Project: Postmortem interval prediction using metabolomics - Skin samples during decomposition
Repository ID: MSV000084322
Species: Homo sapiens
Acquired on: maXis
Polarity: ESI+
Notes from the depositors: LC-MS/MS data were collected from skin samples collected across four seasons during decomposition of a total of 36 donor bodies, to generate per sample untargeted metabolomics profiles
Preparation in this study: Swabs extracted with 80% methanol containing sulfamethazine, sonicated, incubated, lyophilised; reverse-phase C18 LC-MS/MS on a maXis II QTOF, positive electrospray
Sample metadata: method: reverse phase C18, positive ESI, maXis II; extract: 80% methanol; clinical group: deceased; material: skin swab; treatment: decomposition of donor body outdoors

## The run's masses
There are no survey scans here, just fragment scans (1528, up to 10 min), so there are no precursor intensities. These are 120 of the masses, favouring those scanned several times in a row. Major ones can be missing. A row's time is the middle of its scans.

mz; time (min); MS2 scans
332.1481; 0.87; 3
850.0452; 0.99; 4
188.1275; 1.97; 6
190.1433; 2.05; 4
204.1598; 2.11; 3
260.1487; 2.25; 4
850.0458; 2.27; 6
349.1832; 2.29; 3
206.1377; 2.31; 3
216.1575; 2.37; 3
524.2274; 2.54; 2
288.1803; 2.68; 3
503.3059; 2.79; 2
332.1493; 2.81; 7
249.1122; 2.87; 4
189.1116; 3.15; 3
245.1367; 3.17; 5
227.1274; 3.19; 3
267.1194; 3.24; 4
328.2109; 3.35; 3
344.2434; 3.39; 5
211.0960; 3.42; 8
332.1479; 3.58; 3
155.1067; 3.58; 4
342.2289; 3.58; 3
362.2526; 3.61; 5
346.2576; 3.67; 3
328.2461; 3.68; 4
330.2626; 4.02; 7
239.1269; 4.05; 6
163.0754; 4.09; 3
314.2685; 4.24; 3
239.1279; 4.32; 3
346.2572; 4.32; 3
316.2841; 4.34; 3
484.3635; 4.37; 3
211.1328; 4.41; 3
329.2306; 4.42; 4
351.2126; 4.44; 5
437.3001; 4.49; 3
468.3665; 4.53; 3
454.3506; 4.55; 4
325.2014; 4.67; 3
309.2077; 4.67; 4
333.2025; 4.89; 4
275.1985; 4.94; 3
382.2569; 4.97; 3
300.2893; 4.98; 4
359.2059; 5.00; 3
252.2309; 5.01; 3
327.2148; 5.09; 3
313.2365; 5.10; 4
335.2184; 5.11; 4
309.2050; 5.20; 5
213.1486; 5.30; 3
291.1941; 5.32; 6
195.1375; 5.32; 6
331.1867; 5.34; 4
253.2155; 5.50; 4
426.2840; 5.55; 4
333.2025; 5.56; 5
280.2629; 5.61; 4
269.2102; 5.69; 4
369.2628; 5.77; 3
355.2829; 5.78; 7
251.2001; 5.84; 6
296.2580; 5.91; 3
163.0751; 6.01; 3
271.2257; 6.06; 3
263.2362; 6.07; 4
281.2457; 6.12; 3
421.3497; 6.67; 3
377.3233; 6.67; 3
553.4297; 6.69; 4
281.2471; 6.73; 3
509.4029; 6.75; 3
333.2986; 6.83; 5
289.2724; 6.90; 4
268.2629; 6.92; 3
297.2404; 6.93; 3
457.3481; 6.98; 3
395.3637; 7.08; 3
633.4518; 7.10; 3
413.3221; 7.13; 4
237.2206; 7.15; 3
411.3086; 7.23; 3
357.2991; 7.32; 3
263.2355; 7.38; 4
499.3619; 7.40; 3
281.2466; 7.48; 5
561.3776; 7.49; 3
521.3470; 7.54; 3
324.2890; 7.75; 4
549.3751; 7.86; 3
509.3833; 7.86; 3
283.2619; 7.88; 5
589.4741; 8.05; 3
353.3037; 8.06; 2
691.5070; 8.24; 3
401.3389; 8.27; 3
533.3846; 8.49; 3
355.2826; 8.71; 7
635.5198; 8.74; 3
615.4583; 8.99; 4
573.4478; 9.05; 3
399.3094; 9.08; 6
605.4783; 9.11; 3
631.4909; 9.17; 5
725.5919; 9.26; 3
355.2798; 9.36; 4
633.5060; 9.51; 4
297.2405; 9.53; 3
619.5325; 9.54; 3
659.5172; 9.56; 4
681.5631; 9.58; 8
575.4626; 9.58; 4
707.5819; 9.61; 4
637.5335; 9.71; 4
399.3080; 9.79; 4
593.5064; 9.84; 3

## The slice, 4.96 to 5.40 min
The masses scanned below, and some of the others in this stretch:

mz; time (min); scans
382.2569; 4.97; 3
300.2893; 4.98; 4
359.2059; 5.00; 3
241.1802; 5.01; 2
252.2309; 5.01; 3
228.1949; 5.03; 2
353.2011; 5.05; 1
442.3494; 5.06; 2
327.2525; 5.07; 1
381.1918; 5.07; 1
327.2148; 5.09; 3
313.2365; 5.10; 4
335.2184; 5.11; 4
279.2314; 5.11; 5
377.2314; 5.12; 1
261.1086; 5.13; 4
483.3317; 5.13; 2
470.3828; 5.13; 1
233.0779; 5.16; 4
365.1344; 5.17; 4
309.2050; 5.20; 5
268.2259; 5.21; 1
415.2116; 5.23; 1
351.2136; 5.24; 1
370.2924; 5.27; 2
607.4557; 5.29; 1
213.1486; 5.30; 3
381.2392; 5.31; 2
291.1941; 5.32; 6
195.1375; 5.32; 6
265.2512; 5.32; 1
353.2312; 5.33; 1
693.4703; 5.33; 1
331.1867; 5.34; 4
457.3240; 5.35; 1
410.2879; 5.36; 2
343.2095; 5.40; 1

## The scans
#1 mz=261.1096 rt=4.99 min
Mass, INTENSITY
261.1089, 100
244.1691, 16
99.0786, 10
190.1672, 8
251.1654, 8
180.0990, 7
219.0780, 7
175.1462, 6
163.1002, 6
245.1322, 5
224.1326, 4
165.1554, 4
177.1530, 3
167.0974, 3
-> Tentative composition C13H18NaO4+. Another ion of the same compound would help confirm this.

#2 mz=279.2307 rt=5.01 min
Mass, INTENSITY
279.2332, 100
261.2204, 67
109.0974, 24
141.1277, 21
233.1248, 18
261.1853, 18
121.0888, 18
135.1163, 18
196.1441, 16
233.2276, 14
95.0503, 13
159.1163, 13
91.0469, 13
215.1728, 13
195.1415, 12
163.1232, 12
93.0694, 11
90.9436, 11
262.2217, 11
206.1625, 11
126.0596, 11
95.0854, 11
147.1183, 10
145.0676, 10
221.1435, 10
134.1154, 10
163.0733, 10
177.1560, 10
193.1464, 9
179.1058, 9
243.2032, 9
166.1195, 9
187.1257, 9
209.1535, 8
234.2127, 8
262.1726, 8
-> The ion is C18H31O2+.

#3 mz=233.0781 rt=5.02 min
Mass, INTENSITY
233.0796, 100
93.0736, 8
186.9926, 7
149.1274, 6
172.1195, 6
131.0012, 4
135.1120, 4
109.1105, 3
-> Tentative composition C11H14NaO4+. Another ion of the same compound would help confirm this.

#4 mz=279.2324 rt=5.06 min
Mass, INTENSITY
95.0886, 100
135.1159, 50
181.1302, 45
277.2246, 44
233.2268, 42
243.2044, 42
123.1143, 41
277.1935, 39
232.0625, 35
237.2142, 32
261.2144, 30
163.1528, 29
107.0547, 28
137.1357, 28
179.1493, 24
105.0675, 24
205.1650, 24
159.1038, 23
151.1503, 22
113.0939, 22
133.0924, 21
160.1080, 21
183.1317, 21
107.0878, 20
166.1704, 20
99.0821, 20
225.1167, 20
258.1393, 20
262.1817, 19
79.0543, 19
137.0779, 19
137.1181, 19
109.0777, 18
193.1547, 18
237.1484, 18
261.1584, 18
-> Neutral losses: CH2O2 to 233.2268. Low-mass fragments fit 99.0821 C6H11O+.

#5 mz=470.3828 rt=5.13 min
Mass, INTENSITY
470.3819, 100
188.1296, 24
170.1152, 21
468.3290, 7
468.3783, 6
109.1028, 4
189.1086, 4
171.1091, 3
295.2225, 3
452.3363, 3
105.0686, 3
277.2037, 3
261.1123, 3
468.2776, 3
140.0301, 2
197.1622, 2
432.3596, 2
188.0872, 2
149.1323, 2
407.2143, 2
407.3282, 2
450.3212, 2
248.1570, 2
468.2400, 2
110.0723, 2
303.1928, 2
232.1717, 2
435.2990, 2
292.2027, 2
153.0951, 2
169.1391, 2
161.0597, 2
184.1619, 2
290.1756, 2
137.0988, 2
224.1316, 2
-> Tentative composition C27H52NO5+.

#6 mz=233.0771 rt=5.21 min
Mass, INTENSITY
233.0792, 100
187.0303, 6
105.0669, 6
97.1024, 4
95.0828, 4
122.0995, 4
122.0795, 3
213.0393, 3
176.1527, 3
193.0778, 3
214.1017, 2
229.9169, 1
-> Low-mass fragments fit 122.0795 C4H12NO3+, 97.1024 C7H13+.

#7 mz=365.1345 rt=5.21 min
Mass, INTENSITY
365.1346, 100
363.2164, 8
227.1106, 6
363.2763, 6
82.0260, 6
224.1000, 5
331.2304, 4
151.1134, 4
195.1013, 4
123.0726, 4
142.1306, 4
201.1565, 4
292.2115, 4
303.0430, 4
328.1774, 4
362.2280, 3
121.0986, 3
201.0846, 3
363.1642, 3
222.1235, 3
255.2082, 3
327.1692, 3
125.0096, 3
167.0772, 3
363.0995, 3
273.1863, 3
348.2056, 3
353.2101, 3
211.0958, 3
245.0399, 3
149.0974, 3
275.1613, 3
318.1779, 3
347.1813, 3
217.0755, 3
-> The ion is C20H22NaO5+. Another ion of the same compound would help confirm this.

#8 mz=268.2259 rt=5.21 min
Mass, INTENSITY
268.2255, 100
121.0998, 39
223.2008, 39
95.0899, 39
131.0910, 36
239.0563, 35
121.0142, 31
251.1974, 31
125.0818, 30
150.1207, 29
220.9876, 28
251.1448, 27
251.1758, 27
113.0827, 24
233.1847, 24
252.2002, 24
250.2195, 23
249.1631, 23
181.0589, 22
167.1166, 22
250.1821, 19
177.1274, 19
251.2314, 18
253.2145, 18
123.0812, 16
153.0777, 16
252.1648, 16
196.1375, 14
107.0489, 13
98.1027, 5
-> Tentative composition C16H30NO2+.

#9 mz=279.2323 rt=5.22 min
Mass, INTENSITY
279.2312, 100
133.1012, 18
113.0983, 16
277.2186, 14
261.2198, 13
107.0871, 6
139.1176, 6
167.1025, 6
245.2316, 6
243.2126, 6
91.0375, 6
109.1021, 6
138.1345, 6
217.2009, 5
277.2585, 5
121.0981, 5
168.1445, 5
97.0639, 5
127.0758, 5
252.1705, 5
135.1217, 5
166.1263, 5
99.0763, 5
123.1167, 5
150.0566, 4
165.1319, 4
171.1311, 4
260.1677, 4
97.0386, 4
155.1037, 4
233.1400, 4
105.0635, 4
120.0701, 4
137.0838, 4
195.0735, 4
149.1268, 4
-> Tentative composition C18H31O2+.

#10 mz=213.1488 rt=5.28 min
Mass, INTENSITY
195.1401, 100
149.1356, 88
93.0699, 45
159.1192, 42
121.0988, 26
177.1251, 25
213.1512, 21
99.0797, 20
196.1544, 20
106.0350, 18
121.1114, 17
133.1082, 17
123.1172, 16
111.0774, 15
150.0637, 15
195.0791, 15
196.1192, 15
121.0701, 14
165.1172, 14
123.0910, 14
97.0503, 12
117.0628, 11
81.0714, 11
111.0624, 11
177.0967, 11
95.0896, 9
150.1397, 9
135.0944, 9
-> Tentative composition C12H21O3+. Much of the strong signal is not assigned to this ion.

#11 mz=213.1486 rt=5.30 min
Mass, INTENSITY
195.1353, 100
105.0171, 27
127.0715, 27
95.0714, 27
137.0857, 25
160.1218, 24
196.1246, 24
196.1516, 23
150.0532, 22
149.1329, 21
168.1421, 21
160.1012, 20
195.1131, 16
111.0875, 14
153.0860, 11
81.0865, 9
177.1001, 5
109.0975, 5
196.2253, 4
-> Neutral losses: CH2O2 + H2O to 149.1329. Low-mass fragments fit 149.1329 C11H17+.

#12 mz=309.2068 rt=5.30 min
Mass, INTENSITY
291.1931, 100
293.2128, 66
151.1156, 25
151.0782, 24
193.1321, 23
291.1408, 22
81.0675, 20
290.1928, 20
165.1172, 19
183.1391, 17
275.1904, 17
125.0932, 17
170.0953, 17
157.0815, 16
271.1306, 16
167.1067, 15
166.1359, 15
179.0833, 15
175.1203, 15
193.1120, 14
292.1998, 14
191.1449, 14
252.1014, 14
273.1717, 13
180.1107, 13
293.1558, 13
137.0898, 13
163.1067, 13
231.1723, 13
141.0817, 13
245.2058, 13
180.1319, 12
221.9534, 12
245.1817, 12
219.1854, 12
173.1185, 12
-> Tentative composition C18H29O4+. Much of the strong signal is not assigned to this ion.

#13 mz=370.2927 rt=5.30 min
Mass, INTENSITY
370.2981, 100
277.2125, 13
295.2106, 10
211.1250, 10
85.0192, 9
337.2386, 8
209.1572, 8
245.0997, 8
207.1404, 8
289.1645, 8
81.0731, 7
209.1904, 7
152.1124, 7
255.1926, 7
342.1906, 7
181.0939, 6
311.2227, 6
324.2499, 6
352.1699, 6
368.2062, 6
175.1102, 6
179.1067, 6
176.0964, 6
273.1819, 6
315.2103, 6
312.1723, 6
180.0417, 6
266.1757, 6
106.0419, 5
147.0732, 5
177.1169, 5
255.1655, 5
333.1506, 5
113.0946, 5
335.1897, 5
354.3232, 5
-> Tentative composition C21H40NO4+. This scan alone may not settle the call.

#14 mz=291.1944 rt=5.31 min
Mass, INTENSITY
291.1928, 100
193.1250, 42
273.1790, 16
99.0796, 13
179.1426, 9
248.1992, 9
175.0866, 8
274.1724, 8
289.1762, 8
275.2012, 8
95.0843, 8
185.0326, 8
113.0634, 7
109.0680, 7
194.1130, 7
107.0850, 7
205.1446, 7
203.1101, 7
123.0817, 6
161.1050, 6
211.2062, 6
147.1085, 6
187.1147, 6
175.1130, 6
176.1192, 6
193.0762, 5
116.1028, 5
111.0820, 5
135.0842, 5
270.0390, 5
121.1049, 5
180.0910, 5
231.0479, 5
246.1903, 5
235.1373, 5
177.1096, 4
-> Tentative composition C18H27O3+. This scan alone may not settle the call.

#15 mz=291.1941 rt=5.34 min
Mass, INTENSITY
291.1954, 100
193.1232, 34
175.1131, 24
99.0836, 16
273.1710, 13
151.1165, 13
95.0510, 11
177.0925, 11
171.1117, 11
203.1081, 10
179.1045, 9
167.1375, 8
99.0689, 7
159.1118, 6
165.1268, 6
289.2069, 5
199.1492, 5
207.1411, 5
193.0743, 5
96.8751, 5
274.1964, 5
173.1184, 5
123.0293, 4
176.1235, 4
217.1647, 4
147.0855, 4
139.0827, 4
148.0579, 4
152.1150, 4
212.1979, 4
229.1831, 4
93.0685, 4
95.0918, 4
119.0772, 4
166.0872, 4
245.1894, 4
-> Tentative composition C18H27O3+.

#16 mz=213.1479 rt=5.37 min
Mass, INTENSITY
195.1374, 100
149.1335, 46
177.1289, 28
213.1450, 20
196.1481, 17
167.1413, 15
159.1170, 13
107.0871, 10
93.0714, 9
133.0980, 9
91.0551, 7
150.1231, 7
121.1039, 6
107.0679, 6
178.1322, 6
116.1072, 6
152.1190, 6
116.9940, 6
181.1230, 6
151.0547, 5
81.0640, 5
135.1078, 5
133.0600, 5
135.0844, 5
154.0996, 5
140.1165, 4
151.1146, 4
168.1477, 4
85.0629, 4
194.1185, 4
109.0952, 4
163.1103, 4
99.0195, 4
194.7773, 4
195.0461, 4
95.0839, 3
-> The ion is C12H21O3+.
Fragment ions:
- 91.0551 C7H7+
- 93.0714 C7H9+
- 107.0871 C8H11+
- 149.1335 C11H17+ (CH2O2 + H2O lost)
- 159.1170 C12H15+ (3 H2O lost)
- 167.1413 C11H19O+ (CH2O2 lost)
- 177.1289 C12H17O+ (2 H2O lost)
- 181.1230 C11H17O2+ (CH4O lost)
- 195.1374 C12H19O2+ (H2O lost)

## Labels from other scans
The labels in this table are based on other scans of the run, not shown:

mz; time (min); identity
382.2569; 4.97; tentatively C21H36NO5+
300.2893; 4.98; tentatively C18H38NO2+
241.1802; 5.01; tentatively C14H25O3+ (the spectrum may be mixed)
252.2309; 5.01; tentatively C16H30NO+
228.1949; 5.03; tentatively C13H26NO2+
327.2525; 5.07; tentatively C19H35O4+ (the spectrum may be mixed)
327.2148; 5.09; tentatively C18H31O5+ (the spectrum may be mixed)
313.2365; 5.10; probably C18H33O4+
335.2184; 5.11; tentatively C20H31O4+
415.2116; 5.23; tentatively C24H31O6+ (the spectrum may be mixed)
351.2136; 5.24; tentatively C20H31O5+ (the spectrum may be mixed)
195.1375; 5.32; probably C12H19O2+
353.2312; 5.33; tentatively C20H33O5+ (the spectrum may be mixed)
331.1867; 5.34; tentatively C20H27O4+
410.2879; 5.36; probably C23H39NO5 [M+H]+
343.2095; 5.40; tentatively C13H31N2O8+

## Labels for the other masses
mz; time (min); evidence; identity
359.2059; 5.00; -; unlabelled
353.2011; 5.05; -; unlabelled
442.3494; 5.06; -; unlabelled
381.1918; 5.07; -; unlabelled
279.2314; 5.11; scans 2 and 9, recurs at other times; probably C18H31O2+ (perhaps background, or a peak's tail)
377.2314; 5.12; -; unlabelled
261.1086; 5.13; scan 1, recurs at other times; tentatively C13H18NaO4+ (perhaps background, or a peak's tail)
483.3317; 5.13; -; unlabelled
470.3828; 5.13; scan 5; tentatively C27H52NO5+
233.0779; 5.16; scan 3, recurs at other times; tentatively C11H14NaO4+ (perhaps background, or a peak's tail)
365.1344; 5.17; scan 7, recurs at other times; probably C20H22NaO5+ (perhaps background, or a peak's tail)
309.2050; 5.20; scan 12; tentatively C18H29O4+ (the spectrum may be mixed)
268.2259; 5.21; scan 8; tentatively C16H30NO2+
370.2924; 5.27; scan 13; tentatively C21H40NO4+
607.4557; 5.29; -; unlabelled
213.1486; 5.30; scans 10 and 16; tentatively C12H21O3+ (the spectrum may be mixed)
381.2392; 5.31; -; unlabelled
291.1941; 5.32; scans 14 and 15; tentatively C18H27O3+
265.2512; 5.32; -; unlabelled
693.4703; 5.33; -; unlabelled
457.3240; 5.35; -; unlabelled